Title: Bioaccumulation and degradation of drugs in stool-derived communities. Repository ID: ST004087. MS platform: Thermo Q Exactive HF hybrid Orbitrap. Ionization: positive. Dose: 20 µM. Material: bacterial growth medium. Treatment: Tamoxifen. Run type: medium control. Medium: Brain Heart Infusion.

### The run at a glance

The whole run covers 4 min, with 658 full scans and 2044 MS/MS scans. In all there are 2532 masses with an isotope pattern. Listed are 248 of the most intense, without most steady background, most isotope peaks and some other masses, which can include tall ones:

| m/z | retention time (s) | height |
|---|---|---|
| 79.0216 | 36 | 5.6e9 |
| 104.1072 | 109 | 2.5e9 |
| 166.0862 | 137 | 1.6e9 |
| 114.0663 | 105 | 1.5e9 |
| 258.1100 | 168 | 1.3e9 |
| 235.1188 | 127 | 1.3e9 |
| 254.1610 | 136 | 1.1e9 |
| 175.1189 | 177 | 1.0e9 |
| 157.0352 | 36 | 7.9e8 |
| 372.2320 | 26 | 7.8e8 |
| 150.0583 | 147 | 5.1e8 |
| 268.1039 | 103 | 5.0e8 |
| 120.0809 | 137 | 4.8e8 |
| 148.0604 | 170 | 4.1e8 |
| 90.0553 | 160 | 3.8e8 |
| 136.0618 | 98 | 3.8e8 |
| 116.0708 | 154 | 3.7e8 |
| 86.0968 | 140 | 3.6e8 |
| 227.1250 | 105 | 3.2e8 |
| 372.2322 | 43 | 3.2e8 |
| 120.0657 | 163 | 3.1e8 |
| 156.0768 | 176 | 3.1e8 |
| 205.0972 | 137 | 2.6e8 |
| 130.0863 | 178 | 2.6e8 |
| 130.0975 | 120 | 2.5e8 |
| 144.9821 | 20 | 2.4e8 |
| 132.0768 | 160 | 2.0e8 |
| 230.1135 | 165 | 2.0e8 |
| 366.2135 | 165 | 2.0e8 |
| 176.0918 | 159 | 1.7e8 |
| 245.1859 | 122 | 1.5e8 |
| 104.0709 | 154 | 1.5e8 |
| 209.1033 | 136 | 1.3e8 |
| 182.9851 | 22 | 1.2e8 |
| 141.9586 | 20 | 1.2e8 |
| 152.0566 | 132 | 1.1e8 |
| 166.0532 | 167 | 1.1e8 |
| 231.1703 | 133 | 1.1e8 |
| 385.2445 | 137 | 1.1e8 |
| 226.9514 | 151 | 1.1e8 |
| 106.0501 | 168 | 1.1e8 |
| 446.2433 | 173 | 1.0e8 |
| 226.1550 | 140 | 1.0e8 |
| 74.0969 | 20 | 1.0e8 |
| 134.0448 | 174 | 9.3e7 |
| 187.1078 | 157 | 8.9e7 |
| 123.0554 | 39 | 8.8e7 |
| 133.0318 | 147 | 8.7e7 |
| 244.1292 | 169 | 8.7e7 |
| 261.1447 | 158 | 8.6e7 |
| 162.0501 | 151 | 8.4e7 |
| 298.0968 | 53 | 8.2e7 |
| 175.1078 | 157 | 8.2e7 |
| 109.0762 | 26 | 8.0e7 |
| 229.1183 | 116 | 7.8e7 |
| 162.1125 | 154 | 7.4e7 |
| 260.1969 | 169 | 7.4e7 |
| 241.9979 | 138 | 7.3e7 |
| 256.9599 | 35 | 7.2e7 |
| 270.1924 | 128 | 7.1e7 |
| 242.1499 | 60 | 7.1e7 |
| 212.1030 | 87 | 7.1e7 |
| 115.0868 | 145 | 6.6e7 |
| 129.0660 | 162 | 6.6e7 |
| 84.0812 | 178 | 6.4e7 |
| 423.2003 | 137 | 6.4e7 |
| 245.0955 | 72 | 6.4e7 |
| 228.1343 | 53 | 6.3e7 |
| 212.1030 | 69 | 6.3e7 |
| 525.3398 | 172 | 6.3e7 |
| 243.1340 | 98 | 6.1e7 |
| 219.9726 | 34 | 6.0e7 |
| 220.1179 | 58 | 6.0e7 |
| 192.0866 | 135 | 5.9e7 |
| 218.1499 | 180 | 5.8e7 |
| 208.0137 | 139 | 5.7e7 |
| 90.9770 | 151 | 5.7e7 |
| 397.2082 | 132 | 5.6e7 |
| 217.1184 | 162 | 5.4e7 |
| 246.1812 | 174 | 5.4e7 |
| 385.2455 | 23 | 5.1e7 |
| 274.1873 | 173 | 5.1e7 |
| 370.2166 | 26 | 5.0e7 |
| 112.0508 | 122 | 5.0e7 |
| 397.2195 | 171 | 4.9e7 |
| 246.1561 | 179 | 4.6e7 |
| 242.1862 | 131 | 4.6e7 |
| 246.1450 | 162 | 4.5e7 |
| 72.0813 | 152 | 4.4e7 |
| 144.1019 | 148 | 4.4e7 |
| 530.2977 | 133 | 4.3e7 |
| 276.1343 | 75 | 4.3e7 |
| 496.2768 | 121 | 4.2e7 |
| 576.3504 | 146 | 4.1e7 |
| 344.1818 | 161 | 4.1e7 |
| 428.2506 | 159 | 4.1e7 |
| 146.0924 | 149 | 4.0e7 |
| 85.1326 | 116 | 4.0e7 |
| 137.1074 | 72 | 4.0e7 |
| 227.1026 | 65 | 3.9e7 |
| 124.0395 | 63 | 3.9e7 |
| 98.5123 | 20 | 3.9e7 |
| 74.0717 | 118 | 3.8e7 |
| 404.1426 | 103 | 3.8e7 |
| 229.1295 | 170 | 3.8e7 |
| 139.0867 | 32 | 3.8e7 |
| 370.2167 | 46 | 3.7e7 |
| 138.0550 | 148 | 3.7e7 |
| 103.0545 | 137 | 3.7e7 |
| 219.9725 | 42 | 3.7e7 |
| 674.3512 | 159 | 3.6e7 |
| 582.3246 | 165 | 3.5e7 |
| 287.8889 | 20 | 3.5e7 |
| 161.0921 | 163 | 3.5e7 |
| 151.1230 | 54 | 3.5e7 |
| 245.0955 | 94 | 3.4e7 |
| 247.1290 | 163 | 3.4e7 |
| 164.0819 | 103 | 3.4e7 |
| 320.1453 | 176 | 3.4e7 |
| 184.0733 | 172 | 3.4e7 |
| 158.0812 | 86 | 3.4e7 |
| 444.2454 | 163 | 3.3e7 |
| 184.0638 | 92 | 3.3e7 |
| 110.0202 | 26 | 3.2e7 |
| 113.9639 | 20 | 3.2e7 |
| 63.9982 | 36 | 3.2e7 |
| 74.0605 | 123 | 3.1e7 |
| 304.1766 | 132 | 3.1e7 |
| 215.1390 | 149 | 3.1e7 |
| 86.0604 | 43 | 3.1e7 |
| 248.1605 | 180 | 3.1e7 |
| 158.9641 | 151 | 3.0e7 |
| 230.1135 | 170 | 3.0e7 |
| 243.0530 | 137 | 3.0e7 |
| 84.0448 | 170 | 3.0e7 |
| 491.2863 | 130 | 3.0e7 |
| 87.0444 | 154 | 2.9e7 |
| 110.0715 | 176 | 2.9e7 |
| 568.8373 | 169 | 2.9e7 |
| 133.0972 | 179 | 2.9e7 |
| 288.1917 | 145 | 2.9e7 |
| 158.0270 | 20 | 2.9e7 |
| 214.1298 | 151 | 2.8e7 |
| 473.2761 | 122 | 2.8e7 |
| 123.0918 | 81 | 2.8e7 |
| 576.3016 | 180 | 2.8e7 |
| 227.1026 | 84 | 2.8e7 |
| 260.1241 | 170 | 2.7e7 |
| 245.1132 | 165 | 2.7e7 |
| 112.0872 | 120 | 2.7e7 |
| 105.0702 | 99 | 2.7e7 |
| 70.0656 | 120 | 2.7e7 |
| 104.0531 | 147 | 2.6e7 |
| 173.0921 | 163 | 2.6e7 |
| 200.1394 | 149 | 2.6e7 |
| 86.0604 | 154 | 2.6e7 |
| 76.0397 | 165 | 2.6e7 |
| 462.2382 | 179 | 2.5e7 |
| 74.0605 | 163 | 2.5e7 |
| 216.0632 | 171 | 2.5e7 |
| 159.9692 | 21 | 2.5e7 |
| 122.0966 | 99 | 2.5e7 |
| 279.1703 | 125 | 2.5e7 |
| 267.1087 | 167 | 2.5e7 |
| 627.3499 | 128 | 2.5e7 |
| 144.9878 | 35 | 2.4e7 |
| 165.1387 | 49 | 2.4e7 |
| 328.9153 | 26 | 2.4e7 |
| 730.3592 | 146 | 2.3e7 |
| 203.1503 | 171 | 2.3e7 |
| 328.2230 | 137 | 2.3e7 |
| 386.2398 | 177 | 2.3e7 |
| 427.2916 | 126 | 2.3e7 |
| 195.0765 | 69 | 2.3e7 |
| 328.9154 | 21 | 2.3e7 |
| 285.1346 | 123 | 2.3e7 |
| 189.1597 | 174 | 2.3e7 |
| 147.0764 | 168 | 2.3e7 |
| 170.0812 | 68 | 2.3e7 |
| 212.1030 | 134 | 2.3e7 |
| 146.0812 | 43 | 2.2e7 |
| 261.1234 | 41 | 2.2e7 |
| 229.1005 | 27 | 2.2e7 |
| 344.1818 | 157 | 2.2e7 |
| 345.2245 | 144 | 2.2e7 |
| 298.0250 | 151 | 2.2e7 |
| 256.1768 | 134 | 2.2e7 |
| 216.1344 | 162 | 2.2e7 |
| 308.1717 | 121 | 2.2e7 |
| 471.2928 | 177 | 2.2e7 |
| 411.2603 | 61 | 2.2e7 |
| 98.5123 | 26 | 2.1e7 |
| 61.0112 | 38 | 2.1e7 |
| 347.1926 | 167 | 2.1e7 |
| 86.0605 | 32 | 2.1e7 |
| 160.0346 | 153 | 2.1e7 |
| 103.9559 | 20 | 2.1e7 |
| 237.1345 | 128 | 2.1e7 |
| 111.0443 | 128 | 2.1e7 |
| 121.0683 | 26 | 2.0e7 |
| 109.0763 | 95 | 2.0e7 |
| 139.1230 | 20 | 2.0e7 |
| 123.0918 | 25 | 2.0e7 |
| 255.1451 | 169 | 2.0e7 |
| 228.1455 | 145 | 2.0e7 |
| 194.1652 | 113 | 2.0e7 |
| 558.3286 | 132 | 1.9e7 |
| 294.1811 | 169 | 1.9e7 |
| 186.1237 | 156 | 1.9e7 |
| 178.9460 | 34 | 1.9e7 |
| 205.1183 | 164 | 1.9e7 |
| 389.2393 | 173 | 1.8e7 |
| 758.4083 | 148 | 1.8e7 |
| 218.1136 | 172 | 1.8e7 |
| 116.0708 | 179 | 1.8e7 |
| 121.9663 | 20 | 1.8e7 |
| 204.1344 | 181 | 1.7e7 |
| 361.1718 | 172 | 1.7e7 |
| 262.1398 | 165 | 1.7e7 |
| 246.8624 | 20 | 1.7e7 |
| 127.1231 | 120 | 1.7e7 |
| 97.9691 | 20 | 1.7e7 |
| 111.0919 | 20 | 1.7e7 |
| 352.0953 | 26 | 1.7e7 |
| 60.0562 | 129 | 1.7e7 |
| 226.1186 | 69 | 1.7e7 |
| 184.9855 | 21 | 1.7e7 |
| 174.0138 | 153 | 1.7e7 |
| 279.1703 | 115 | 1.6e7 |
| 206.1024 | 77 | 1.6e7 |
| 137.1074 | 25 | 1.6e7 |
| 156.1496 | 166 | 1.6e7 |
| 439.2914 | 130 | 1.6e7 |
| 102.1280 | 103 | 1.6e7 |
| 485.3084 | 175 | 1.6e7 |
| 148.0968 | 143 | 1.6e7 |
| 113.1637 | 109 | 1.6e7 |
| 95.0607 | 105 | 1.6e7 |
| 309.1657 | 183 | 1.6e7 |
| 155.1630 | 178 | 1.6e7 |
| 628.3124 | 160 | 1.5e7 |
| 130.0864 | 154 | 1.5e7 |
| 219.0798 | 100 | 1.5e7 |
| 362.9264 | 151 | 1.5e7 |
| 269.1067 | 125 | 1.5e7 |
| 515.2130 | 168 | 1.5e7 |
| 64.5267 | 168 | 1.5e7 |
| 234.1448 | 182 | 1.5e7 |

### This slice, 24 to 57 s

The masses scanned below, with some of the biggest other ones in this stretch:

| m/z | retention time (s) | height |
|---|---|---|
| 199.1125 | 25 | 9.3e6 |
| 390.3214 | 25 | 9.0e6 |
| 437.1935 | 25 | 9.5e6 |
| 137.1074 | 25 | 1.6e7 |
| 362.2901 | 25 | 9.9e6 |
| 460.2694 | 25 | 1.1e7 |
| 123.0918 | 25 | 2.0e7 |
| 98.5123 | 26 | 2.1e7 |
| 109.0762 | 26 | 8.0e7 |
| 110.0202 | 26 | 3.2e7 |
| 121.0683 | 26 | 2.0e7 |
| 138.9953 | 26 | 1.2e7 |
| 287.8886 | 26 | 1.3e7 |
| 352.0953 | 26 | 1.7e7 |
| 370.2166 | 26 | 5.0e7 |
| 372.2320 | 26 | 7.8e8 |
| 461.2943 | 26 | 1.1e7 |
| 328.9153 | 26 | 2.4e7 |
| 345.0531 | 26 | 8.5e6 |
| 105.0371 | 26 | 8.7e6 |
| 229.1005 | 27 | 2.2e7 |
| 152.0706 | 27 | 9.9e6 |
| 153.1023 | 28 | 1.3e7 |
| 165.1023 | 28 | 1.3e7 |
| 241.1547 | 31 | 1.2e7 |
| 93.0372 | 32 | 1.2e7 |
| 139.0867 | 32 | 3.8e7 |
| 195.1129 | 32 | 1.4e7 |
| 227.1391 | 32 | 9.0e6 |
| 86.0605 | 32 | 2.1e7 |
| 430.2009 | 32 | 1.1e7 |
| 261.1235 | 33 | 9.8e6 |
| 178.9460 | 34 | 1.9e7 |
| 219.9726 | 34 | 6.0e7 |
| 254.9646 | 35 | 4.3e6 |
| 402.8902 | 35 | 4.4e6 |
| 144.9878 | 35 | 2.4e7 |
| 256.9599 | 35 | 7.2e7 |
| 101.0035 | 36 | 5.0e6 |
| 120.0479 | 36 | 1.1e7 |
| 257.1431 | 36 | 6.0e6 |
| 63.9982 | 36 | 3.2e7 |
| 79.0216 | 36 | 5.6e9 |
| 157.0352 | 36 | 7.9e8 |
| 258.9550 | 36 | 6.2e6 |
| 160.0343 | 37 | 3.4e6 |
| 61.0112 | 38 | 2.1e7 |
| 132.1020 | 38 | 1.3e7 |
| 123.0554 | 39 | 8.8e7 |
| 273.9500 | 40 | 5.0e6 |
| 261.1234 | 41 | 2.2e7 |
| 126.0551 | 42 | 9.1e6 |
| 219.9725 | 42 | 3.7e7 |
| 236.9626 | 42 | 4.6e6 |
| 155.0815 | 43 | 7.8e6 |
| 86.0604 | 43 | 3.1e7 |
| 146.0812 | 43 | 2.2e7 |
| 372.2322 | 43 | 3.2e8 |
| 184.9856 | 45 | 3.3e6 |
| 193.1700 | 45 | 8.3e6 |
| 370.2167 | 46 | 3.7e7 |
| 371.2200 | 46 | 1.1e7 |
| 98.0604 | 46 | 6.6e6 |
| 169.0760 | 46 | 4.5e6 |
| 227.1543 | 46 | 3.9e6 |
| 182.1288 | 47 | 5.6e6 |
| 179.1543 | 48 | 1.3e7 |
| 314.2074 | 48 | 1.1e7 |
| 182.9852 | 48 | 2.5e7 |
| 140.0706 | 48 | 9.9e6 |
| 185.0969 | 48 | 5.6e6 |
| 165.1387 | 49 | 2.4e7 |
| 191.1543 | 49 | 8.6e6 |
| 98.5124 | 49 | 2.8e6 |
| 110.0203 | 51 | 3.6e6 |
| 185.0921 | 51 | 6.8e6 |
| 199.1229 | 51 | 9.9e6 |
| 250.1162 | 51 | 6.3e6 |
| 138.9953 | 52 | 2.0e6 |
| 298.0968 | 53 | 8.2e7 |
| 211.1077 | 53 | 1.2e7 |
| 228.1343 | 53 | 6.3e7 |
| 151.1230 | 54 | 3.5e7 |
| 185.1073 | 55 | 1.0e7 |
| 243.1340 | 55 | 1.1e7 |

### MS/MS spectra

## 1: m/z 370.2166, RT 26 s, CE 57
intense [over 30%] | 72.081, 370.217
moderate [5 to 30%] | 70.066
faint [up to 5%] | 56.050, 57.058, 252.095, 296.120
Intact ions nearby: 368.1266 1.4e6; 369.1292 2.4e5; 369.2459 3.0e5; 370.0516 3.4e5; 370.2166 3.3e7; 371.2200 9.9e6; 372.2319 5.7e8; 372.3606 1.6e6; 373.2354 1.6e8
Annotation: Likely formula C26H27NO ([M+H]+, ion C26H28NO+). Estimated probability 0.77.
Assigned peaks: 370.217: C26H28NO+ precursor | 72.081: C4H10N+ | 70.066: C4H8N+

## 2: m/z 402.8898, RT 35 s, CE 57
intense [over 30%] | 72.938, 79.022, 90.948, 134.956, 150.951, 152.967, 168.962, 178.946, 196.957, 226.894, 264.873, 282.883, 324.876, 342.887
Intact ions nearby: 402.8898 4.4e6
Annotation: Likely inorganic or metal-containing ion. Estimated probability 0.80.

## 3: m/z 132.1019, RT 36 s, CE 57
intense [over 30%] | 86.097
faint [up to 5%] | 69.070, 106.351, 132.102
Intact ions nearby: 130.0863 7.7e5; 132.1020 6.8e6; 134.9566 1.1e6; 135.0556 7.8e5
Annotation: [M+H]+ of C6H13NO2; a weak lead is Isoleucine, CCC(C)C(N)C(=O)O or something close to it. Estimated probability 0.53. Likely class: Carboxylic acids and derivatives.
Assigned peaks: 132.102: C6H14NO2+ precursor | 86.097: C5H12N+ | 69.070: C5H9+

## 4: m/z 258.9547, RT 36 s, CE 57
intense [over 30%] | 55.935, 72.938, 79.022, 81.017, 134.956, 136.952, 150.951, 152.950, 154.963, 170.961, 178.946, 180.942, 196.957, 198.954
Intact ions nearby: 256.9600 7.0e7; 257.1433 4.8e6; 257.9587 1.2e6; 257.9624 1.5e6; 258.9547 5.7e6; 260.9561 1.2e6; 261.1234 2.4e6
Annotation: Likely inorganic or metal-containing ion. Estimated probability 0.80.

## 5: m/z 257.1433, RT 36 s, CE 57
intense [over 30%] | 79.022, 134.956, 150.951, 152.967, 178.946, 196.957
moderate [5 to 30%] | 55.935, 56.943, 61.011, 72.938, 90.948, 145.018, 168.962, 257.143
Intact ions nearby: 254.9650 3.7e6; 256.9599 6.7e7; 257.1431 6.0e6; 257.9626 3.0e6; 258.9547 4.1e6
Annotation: Likely inorganic or metal-containing ion. Estimated probability 0.80. The spectrum may be mixed.

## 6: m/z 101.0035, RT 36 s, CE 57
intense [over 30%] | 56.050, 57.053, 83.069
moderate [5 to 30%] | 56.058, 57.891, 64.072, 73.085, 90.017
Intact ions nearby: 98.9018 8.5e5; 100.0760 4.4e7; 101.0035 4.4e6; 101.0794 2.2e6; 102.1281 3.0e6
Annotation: Ion formula probably C2H6NaOS+. This ion alone may not settle the call.

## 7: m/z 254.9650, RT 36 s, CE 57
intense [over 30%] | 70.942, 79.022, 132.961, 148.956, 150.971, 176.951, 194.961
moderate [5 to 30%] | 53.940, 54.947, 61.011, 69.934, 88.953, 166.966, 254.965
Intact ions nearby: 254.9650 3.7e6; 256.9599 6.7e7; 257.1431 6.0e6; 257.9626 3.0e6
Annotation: Likely inorganic or metal-containing ion. Estimated probability 0.80.

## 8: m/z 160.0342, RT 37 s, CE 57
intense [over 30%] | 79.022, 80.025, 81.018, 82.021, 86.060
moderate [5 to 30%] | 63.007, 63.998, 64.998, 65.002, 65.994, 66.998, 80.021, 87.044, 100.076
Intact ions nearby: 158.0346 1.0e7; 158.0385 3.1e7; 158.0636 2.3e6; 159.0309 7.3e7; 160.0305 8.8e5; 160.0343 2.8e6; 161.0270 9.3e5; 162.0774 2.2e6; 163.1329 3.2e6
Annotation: Formula: undetermined. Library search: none.

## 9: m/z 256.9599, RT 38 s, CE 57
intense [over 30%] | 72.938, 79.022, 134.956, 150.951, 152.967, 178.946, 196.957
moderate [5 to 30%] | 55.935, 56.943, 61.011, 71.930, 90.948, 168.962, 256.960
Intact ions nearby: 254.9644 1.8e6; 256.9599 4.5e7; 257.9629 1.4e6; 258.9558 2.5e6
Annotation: Likely inorganic or metal-containing ion. Estimated probability 0.80.

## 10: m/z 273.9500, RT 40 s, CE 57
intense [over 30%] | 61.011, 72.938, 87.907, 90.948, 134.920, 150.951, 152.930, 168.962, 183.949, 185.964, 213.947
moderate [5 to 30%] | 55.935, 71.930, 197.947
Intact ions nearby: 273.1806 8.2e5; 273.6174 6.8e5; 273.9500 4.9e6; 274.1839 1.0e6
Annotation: Likely inorganic or metal-containing ion. Estimated probability 0.80.

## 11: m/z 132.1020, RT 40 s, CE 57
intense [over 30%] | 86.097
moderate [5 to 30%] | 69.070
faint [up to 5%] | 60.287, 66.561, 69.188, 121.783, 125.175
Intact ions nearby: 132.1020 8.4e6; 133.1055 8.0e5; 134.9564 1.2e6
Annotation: [M+H]+ of C6H13NO2; a weak lead is Isoleucine, CCC(C)C(N)C(=O)O or something close to it. Estimated probability 0.53. Likely class: Carboxylic acids and derivatives.
Assigned peaks: 86.097: C5H12N+ | 69.070: C5H9+

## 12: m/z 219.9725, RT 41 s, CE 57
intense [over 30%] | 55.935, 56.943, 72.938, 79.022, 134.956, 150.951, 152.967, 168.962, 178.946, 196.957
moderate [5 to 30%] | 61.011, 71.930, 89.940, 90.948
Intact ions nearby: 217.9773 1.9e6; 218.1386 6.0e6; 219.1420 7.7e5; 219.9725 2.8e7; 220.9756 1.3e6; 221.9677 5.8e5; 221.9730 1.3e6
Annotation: Likely inorganic or metal-containing ion. Estimated probability 0.80.

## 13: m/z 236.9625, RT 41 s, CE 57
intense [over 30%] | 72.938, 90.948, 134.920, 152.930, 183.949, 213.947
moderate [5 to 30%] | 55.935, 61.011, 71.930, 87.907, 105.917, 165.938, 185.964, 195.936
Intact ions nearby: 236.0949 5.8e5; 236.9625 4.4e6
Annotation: Likely inorganic or metal-containing ion. Estimated probability 0.80.

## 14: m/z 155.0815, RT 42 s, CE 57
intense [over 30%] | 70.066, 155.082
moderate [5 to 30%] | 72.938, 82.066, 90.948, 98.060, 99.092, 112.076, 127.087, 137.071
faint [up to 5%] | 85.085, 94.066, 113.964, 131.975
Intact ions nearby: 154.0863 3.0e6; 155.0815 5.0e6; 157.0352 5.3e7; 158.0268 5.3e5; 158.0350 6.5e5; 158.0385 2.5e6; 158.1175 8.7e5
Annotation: Likely Cyclo-prolylglycine, O=C1NCC(=O)N2CCCC12 or a close isomer (C7H10N2O2, [M+H]+). Estimated probability 0.79.
Assigned peaks: 155.082: C7H11N2O2+ precursor | 137.071: C7H9N2O+ | 127.087: C6H11N2O+ | 112.076: C6H10NO+ | 99.092: C5H11N2+ | 98.060: C5H8NO+ | 94.066: C6H8N+ | 82.066: C5H8N+ | 70.066: C4H8N+

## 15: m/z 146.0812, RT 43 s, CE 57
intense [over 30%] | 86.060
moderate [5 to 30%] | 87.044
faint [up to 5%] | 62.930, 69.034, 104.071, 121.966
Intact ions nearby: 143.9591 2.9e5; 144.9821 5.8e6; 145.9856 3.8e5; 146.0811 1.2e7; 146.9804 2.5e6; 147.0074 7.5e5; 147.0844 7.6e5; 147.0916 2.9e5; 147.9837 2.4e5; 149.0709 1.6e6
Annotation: [M+H]+ of C6H11NO3, probably 4-acetamidobutanoate, CC(=O)NCCCC(=O)O. Estimated probability 0.76.
Possible structures for C6H11NO3 [M+H]+ (probability): 0.76 4-acetamidobutanoate, CC(=O)NCCCC(=O)O | 0.24 none of these
Assigned peaks: 87.044: C4H7O2+ (*CCCC(=O)O) | 86.060: C4H8NO+ (*CCNC(C)=O)

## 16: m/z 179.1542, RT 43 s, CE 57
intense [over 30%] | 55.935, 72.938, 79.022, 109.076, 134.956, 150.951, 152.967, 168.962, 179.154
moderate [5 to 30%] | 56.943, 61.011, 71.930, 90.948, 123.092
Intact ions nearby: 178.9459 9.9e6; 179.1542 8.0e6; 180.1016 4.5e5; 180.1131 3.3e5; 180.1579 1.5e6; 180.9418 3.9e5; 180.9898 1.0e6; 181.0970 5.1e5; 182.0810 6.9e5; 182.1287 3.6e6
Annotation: Ion formula probably C11H19N2+. Much of the strong signal is not assigned to this ion. The spectrum may be mixed.

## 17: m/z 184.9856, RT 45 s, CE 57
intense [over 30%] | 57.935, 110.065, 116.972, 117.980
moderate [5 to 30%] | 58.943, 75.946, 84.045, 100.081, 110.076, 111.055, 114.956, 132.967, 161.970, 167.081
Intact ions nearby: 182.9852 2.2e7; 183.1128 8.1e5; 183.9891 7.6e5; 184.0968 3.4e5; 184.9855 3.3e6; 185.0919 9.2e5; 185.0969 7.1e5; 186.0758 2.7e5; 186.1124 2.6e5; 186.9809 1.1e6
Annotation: Likely inorganic or metal-containing ion. This scan alone may not settle the call. Estimated probability 0.78.

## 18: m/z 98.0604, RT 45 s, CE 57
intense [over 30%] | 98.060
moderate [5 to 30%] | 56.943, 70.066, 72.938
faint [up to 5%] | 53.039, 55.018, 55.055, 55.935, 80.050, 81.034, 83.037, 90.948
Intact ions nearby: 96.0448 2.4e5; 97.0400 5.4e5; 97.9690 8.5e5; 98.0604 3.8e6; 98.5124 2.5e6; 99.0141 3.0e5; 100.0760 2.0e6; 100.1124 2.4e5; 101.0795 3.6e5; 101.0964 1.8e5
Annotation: Ion formula C5H8NO+; adduct and structure open. May be an in-source fragment.

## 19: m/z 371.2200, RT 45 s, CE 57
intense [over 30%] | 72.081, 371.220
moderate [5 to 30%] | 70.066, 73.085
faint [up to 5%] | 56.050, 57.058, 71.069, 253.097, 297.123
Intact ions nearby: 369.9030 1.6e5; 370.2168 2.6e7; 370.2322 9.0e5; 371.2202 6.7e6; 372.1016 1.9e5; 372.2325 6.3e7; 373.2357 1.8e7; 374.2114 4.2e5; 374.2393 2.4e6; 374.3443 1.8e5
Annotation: Likely formula C26H27NO ([M+H]+, ion C26H28NO+). The selected precursor is its M+1 isotope peak. Estimated probability 0.72.

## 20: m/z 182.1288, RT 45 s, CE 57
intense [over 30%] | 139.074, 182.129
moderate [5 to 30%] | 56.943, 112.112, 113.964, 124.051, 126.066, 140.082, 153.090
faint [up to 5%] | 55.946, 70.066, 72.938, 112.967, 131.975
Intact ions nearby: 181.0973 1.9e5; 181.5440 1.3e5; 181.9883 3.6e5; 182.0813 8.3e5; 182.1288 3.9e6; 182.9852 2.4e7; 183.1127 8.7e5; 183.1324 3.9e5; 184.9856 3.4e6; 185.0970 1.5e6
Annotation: Likely formula C9H15N3O ([M+H]+, ion C9H16N3O+). Estimated probability 0.86.
Assigned peaks: 182.129: C9H16N3O+ precursor | 153.090: C7H11N3O+• | 140.082: C6H10N3O+ | 139.074: C6H9N3O+• | 126.066: C5H8N3O+ | 124.051: C5H6N3O+ | 112.112: C7H14N+ | 70.066: C4H8N+

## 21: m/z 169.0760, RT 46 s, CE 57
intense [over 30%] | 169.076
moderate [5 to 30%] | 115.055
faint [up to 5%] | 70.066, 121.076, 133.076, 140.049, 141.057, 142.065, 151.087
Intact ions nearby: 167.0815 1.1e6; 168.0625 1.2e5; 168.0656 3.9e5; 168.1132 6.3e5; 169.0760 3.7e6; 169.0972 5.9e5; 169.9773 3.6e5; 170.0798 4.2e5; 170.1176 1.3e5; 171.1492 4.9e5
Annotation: [M+H]+ of C11H8N2; a weak lead is Norharman, c1ccc2c(c1)[nH]c1cnccc12 or something close to it. Estimated probability 0.54. Likely class: Indoles and derivatives.
Possible structures for C11H8N2 [M+H]+ (probability): 0.38 Norharman, c1ccc2c(c1)[nH]c1cnccc12 | 0.04 5-Carboline, c1ccc2c(c1)[nH]c1ccncc12 | 0.58 none of these
Assigned peaks: 169.076: C11H9N2+ precursor | 142.065: C10H8N+ | 115.055: C9H7+

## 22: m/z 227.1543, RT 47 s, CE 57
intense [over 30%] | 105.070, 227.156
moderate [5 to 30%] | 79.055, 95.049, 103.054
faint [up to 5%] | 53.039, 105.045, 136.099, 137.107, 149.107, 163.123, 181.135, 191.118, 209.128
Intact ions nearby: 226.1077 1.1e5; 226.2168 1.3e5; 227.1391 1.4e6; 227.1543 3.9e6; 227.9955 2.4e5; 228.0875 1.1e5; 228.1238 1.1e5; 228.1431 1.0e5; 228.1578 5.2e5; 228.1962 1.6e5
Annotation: Low-mass fragments fit 105.070 C8H9+, 103.054 C8H7+, 79.055 C6H7+. Formula: undetermined. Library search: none.

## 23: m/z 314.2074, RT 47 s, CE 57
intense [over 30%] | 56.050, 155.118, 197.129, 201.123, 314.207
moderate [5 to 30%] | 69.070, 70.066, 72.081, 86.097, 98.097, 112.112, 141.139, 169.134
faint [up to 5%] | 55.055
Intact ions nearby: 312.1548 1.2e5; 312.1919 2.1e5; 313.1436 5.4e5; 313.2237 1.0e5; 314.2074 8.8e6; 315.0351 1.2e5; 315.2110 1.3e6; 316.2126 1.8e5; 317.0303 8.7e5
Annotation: Likely formula C15H27N3O4 ([M+H]+, ion C15H28N3O4+). Estimated probability 0.79. Likely class: Carboxylic acids and derivatives.
Assigned peaks: 314.207: C15H28N3O4+ precursor | 201.123: C9H17N2O3+ | 197.129: C10H17N2O2+ | 169.134: C9H17N2O+ | 155.118: C8H15N2O+ | 141.139: C8H17N2+ | 112.112: C7H14N+ | 98.097: C6H12N+ | 86.097: C5H12N+ | 72.081: C4H10N+ | 70.066: C4H8N+ | 69.070: C5H9+ | 56.050: C3H6N+

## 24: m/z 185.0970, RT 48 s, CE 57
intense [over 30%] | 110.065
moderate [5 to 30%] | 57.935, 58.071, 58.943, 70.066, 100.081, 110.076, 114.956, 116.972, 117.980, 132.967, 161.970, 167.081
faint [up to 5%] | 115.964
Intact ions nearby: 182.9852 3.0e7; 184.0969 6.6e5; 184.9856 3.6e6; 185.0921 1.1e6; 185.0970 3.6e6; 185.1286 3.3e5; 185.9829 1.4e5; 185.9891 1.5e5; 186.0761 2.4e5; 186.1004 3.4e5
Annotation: Losses from the precursor: C2H5NO2 to 110.065. Formula: undetermined. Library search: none. The spectrum may be mixed.

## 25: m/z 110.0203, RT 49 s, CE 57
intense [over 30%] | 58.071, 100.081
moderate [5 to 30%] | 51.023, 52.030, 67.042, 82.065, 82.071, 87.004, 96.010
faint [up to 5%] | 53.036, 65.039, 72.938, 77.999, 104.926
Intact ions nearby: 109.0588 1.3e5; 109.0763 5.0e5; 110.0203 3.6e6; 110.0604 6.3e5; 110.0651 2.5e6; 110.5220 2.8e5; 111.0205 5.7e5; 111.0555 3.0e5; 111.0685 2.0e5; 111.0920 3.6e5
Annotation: Likely inorganic or metal-containing ion. This scan alone may not settle the call. Estimated probability 0.90.

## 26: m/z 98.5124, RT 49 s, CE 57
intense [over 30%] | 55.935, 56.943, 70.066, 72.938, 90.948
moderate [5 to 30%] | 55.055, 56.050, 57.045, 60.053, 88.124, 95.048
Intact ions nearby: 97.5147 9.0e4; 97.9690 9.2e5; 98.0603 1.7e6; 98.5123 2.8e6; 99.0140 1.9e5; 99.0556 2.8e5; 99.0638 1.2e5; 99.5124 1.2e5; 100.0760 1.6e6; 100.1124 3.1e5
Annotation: Formula: undetermined. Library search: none.

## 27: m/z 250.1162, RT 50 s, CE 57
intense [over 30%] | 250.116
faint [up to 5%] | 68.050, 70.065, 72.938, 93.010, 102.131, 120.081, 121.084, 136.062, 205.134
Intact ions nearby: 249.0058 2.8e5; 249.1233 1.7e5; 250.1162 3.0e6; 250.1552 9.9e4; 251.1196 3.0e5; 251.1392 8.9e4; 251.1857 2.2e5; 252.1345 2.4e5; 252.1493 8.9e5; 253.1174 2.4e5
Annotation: Likely formula C10H17N3O3 ([M+Na]+, ion C10H17N3NaO3+). Estimated probability 0.84. Likely class: Carboxylic acids and derivatives. This ion alone may not settle the call.
Assigned peaks: 250.116: C10H17N3NaO3+ precursor | 120.081: C8H10N+ | 70.065: C4H8N+ | 68.050: C4H6N+

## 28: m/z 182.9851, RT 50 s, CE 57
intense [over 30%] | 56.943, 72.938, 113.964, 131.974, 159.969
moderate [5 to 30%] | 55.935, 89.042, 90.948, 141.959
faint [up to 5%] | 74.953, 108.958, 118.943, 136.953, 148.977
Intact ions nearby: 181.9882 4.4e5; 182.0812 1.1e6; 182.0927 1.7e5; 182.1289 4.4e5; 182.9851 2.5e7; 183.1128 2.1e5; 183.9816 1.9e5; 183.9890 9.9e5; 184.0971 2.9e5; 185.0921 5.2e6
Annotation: Likely inorganic or metal-containing ion. Estimated probability 0.80.

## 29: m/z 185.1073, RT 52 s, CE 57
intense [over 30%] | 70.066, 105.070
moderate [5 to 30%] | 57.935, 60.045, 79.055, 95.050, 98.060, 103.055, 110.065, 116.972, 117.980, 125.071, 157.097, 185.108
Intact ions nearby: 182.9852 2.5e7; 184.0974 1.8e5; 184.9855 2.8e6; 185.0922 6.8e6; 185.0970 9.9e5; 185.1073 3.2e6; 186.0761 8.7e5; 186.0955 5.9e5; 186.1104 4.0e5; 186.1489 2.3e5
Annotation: [M]+ of C12H13N2; a weak lead is 1-[(3-methylphenyl)methyl]pyrazin-1-ium, Cc1cccc(C[n+]2ccncc2)c1 or something close to it. Estimated probability 0.52. The spectrum may be mixed.
Possible structures for C12H13N2 [M]+ (probability): 0.43 1-[(3-methylphenyl)methyl]pyrazin-1-ium, Cc1cccc(C[n+]2ccncc2)c1 | 0.14 1-[(4-methylphenyl)methyl]pyrazin-1-ium, Cc1ccc(C[n+]2ccncc2)cc1 | 0.07 1-[(2-methylphenyl)methyl]pyrazin-1-ium, Cc1ccccc1C[n+]1ccncc1 | 0.04 1-(2-phenylethyl)pyrazin-1-ium, c1ccc(CC[n+]2ccncc2)cc1 | 0.32 none of these
Assigned peaks: 185.108: C12H13N2+ precursor | 105.070: C8H9+ | 103.055: C8H7+ | 79.055: C6H7+ | 70.066: C4H8N+

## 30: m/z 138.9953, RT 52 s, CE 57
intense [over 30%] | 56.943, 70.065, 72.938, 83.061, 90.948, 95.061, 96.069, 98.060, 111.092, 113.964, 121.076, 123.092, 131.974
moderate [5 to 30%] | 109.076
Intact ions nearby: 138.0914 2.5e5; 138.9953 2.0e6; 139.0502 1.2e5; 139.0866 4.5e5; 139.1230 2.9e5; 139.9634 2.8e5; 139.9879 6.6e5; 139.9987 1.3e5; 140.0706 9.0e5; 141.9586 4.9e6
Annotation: Likely inorganic or metal-containing ion. Estimated probability 0.80.

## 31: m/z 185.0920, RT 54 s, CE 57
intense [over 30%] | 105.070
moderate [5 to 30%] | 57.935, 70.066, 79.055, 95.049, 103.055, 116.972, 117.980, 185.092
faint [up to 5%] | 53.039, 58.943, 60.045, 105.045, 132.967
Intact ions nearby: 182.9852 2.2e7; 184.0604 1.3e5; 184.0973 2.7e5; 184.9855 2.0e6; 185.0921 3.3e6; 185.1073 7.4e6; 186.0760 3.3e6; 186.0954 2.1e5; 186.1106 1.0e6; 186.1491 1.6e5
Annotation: Ion formula C8H13N2O3+; adduct and structure open. The spectrum may be mixed.

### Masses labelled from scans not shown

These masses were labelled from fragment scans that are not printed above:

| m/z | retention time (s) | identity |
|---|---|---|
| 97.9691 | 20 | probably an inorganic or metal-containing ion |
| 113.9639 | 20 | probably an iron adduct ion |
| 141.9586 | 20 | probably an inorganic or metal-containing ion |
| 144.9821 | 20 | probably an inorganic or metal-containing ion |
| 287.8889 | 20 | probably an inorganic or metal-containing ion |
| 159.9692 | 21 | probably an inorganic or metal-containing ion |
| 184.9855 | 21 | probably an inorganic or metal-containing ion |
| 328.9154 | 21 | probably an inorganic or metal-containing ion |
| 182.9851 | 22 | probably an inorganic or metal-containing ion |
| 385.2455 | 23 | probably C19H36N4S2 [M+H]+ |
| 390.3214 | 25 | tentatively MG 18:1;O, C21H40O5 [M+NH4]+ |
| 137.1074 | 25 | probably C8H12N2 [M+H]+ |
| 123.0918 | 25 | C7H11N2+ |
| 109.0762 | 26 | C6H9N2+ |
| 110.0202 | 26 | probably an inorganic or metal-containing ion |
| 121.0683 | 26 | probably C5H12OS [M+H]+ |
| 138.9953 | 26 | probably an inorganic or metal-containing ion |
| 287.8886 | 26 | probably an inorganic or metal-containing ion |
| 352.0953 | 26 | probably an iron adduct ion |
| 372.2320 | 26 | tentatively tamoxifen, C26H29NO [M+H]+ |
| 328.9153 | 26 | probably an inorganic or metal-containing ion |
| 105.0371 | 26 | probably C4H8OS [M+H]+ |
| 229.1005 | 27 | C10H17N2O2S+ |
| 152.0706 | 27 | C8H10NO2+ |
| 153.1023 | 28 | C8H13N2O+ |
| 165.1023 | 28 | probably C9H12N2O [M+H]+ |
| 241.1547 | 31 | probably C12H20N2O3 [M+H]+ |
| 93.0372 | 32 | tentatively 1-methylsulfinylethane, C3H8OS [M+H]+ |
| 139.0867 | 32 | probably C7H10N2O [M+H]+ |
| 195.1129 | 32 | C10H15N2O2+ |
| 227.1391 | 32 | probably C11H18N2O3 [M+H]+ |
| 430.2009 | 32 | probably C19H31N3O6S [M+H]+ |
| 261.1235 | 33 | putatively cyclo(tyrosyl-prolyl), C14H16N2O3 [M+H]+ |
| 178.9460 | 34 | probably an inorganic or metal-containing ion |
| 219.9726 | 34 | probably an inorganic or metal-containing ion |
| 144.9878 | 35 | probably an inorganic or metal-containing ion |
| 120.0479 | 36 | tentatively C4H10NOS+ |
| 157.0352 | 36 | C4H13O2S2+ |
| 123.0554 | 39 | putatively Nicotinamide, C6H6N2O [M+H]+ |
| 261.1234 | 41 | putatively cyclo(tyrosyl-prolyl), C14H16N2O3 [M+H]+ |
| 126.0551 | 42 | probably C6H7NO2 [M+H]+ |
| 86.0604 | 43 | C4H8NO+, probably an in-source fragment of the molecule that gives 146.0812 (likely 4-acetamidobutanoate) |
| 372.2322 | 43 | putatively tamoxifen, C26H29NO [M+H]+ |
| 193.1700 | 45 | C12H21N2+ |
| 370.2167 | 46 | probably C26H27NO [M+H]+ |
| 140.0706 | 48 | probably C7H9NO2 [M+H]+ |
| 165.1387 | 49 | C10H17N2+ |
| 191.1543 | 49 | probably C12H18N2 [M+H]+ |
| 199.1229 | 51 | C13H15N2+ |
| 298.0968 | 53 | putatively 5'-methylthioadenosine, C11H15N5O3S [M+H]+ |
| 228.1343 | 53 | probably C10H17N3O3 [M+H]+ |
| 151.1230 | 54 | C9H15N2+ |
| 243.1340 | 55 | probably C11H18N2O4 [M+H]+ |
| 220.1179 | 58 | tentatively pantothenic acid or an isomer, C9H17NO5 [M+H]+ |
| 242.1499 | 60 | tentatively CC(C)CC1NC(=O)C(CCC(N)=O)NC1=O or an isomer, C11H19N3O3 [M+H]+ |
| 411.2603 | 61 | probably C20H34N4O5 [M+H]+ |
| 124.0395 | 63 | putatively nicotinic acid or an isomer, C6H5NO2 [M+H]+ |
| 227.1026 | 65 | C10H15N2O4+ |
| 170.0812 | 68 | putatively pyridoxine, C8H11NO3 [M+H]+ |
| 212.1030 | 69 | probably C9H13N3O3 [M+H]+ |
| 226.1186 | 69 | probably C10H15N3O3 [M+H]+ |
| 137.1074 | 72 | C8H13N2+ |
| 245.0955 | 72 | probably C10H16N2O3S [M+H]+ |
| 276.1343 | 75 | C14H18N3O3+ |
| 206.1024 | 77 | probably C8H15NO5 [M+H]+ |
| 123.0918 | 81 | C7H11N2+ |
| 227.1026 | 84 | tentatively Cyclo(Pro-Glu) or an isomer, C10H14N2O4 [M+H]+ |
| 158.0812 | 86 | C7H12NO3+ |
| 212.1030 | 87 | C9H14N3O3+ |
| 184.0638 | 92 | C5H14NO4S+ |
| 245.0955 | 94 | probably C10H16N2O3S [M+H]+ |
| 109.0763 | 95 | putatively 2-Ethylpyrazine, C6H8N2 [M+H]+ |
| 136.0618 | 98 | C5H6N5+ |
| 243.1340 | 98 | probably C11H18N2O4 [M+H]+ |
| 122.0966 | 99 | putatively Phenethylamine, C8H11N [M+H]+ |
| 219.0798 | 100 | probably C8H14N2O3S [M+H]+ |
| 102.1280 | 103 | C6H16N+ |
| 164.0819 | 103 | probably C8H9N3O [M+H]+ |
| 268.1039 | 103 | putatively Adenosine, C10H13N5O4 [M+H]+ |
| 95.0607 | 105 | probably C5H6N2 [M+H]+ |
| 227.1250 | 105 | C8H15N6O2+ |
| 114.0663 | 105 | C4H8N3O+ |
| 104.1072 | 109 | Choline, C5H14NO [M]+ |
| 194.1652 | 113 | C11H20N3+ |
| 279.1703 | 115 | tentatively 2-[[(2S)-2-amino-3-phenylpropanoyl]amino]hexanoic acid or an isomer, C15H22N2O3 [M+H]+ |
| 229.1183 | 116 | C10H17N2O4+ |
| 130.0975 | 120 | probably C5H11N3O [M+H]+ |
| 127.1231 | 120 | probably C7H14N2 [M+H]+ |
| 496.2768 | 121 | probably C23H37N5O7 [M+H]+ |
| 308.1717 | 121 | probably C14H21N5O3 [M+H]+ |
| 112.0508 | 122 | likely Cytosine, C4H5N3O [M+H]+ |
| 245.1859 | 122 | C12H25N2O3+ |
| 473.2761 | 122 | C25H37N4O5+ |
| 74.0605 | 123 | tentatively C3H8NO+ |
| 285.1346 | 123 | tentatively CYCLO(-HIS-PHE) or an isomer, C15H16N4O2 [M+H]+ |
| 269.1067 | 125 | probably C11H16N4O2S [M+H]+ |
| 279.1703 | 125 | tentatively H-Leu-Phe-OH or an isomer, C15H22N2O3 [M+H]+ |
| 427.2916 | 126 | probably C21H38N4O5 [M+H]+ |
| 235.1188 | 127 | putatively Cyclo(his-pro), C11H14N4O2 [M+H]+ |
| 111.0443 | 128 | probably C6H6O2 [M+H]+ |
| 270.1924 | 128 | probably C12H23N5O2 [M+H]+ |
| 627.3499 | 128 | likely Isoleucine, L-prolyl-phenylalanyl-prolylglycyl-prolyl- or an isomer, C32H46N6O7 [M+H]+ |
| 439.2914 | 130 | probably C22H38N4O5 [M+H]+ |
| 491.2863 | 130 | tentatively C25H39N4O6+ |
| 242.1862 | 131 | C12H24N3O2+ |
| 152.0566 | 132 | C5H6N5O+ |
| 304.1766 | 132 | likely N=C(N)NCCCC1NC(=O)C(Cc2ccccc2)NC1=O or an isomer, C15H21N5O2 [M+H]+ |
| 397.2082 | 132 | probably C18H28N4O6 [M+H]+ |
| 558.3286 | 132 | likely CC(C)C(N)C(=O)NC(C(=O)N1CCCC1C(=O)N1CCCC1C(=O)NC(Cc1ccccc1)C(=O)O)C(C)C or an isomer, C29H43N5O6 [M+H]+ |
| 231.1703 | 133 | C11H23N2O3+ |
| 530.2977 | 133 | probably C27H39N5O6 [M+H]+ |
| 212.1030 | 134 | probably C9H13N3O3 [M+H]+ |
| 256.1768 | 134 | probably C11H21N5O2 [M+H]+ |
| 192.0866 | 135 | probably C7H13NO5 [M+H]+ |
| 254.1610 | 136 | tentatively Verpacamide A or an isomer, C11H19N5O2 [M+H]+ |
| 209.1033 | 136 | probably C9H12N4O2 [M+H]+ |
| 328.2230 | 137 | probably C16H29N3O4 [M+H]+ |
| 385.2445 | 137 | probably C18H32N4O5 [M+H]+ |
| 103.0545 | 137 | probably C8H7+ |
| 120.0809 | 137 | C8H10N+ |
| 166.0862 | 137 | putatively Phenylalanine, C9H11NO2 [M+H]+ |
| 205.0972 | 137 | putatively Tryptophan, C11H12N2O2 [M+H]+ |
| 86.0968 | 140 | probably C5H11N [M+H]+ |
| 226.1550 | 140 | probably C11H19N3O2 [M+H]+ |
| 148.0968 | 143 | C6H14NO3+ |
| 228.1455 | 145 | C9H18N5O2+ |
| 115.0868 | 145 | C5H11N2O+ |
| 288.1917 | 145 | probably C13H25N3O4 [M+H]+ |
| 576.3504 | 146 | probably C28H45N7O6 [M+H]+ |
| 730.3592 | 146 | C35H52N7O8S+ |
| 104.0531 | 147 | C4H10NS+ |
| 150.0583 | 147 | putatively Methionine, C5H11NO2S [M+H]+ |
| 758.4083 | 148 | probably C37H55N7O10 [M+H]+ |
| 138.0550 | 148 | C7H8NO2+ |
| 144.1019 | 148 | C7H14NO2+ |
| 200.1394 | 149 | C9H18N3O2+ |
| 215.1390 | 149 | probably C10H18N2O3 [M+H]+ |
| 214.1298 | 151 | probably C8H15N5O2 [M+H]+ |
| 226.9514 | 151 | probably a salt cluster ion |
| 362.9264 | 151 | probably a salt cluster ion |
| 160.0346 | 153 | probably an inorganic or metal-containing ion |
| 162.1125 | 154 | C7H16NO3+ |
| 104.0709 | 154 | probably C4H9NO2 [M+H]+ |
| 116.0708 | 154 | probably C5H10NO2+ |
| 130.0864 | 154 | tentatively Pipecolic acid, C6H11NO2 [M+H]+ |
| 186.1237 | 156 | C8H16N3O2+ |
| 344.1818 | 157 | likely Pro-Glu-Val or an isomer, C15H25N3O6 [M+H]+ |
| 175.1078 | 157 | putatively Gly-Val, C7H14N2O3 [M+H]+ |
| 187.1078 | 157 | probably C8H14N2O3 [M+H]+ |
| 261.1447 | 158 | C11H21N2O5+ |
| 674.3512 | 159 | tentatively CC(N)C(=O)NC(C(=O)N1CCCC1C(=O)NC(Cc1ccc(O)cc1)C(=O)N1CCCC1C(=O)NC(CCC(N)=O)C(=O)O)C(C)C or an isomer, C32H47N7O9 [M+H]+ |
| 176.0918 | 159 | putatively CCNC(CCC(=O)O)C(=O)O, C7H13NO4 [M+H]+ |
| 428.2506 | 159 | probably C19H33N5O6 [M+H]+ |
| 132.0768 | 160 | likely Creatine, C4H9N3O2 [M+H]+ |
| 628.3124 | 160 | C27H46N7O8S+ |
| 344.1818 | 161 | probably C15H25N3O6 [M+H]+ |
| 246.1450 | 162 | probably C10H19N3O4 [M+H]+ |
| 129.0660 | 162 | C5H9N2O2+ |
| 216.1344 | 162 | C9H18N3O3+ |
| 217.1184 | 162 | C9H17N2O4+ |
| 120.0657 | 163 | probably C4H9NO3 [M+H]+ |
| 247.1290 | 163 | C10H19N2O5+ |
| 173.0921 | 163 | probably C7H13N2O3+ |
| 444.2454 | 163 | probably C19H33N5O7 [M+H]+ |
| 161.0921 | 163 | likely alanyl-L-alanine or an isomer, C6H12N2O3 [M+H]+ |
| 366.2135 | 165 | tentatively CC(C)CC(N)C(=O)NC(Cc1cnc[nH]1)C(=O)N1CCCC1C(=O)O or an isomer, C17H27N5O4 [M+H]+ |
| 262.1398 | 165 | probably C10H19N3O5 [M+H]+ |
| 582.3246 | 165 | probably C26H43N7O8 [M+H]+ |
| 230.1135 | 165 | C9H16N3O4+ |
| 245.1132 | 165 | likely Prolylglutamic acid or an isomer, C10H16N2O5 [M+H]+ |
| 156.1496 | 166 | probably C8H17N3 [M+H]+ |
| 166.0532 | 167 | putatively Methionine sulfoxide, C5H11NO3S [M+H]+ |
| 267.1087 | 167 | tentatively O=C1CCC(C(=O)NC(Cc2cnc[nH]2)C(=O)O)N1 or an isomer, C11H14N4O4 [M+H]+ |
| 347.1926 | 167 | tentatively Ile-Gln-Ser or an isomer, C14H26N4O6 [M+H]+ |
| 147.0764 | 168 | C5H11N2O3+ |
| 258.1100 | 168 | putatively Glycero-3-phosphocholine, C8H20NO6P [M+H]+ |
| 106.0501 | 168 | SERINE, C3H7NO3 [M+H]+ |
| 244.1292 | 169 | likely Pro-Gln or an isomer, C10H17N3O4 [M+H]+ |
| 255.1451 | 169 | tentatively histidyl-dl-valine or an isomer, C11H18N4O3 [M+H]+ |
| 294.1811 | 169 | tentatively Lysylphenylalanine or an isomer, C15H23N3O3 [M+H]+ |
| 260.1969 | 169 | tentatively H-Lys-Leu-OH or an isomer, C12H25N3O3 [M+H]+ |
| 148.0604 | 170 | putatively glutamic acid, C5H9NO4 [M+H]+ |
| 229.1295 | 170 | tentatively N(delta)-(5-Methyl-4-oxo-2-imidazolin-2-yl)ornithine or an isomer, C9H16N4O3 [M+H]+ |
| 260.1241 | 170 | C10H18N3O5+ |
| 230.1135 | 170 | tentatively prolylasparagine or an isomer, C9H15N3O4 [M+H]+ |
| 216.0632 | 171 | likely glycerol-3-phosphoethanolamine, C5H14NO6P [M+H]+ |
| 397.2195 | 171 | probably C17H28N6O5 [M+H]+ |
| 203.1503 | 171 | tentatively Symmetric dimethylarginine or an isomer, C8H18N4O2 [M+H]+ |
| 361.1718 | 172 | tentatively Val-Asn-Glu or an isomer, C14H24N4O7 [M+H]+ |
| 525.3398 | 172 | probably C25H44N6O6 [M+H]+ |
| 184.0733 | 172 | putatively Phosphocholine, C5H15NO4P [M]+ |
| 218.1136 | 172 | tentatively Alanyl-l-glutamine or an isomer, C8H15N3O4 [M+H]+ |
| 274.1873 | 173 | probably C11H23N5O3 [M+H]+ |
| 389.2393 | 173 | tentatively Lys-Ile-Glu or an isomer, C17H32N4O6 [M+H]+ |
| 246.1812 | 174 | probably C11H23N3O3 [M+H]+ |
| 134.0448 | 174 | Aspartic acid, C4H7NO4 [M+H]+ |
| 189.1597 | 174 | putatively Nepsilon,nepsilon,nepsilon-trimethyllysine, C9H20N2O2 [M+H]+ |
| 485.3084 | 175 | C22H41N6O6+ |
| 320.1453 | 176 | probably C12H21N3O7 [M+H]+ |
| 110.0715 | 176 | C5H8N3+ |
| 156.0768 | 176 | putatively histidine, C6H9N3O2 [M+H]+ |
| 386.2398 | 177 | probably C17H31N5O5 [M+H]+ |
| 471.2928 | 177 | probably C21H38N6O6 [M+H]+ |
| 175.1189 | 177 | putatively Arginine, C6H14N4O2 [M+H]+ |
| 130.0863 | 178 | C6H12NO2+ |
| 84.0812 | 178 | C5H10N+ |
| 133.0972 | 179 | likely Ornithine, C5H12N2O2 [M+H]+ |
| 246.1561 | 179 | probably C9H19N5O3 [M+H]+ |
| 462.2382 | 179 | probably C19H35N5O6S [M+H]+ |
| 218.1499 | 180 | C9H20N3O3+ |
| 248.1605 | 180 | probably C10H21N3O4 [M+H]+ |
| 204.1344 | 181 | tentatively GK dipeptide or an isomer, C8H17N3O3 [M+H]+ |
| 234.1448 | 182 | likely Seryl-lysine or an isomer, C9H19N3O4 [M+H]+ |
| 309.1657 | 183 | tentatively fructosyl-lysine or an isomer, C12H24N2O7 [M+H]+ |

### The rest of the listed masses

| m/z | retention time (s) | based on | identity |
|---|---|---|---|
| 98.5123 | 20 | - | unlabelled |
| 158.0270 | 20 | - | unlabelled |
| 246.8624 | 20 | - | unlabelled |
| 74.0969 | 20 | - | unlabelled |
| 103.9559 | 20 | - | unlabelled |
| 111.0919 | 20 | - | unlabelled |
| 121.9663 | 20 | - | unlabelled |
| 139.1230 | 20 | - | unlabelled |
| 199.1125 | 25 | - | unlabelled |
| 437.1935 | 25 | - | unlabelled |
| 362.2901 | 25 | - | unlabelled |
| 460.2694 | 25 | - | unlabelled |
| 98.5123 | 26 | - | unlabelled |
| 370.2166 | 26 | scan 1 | probably C26H27NO [M+H]+ |
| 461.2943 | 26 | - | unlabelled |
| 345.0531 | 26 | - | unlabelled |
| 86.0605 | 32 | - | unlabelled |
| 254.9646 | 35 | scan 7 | probably an inorganic or metal-containing ion |
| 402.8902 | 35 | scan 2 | probably an inorganic or metal-containing ion |
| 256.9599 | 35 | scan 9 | probably an inorganic or metal-containing ion |
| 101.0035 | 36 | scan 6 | tentatively C2H6NaOS+ |
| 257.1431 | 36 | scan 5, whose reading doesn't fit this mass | unlabelled |
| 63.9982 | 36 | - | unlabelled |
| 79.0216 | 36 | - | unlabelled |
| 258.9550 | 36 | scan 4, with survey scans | probably an isotope peak of 256.9599 |
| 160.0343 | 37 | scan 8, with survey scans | probably an isotope peak of 157.0352 |
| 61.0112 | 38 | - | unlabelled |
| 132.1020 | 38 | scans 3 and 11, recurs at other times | tentatively Isoleucine or an isomer, C6H13NO2 [M+H]+ (perhaps background, or a peak's tail) |
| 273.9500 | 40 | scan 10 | probably an inorganic or metal-containing ion |
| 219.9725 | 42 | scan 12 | probably an inorganic or metal-containing ion |
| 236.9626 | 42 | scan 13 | probably an inorganic or metal-containing ion |
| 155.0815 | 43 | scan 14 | likely Cyclo-prolylglycine or an isomer, C7H10N2O2 [M+H]+ |
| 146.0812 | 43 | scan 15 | likely 4-acetamidobutanoate, C6H11NO3 [M+H]+ |
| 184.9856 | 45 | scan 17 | probably an inorganic or metal-containing ion |
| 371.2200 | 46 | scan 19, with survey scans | probably an isotope peak of 370.2167 |
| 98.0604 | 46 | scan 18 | probably C5H8NO+ |
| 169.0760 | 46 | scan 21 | tentatively Norharman or an isomer, C11H8N2 [M+H]+ |
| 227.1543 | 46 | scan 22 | unlabelled |
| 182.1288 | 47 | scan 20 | probably C9H15N3O [M+H]+ |
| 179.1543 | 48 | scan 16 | tentatively C11H19N2+ (the spectrum may be mixed) |
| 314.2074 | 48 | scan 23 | probably C15H27N3O4 [M+H]+ |
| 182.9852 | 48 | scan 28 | probably an inorganic or metal-containing ion |
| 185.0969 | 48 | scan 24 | unlabelled |
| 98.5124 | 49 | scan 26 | unlabelled |
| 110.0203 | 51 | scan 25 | probably an inorganic or metal-containing ion |
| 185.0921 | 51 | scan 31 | probably C8H13N2O3+ (the spectrum may be mixed) |
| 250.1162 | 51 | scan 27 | probably C10H17N3O3 [M+Na]+ |
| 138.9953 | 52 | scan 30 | probably an inorganic or metal-containing ion |
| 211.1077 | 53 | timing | probably [M+H-NH3]+ of the molecule that gives 228.1343 (C10H17N3O3) |
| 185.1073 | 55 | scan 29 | tentatively 1-[(3-methylphenyl)methyl]pyrazin-1-ium or an isomer, C12H13N2 [M]+ (the spectrum may be mixed) |
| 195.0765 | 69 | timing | probably [M+H-NH3]+ of the molecule that gives 212.1030 (C9H13N3O3) |
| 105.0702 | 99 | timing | probably [M+H-NH3]+ of the molecule that gives 122.0966 (putatively Phenethylamine) |
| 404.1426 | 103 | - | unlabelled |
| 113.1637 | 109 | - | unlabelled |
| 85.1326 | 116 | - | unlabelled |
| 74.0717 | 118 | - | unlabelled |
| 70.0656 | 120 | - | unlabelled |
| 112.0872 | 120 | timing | probably [M+H-H2O]+ of the molecule that gives 130.0975 (C5H11N3O) |
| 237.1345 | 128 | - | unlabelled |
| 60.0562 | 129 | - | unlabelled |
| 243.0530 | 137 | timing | probably [M+K]+ of the molecule that gives 205.0972 (putatively Tryptophan) |
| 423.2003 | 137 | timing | probably [M+K]+ of the molecule that gives 385.2445 (C18H32N4O5) |
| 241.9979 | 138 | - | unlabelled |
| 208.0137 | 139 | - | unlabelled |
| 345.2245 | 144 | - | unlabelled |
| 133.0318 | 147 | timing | probably [M+H-NH3]+ of the molecule that gives 150.0583 (putatively Methionine) |
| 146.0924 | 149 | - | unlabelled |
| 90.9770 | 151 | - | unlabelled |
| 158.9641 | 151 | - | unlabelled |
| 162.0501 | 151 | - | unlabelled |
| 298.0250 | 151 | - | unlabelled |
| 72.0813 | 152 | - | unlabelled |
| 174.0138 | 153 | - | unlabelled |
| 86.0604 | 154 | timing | probably [M+H-H2O]+ of the molecule that gives 104.0709 (C4H9NO2) |
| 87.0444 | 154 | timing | probably [M+H-NH3]+ of the molecule that gives 104.0709 (C4H9NO2) |
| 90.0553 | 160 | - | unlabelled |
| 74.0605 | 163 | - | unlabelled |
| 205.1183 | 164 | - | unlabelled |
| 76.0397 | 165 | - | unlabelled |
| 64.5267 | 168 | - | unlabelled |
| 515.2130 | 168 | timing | probably [2M+H]+ of the molecule that gives 258.1100 (putatively Glycero-3-phosphocholine) |
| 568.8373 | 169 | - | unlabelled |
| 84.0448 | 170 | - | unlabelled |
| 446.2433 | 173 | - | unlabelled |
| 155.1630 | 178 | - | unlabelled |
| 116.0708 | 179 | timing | probably [M+H-NH3]+ of the molecule that gives 133.0972 (likely Ornithine) |
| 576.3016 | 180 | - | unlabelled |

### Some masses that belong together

- At 43 s, 2 masses probably come from one molecule, likely 4-acetamidobutanoate (C6H11NO3): 146.0812 [M+H]+ and 86.0604 fragment.
- At 53 s, 2 masses probably come from one molecule, C10H17N3O3: 228.1343 [M+H]+ and 211.1077 [M+H-NH3]+.
- At 69 s, 2 masses probably come from one molecule, C9H13N3O3: 212.1030 [M+H]+ and 195.0765 [M+H-NH3]+.
- At 99 s, 2 masses probably come from one molecule, putatively Phenethylamine (C8H11N): 122.0966 [M+H]+ and 105.0702 [M+H-NH3]+.
- At 120 s, 2 masses probably come from one molecule, C5H11N3O: 130.0975 [M+H]+ and 112.0872 [M+H-H2O]+.
- At 137 s, 2 masses probably come from one molecule, C18H32N4O5: 385.2445 [M+H]+ and 423.2003 [M+K]+.
- At 137 s, 2 masses probably come from one molecule, putatively Tryptophan (C11H12N2O2): 205.0972 [M+H]+ and 243.0530 [M+K]+.
- At 147 s, 2 masses probably come from one molecule, putatively Methionine (C5H11NO2S): 150.0583 [M+H]+ and 133.0318 [M+H-NH3]+.
- At 154 s, 3 masses probably come from one molecule, C4H9NO2: 104.0709 [M+H]+, 86.0604 [M+H-H2O]+ and 87.0444 [M+H-NH3]+.
- At 168 s, 2 masses probably come from one molecule, putatively Glycero-3-phosphocholine (C8H20NO6P): 258.1100 [M+H]+ and 515.2130 [2M+H]+.
- At 179 s, 2 masses probably come from one molecule, likely Ornithine (C5H12N2O2): 133.0972 [M+H]+ and 116.0708 [M+H-NH3]+.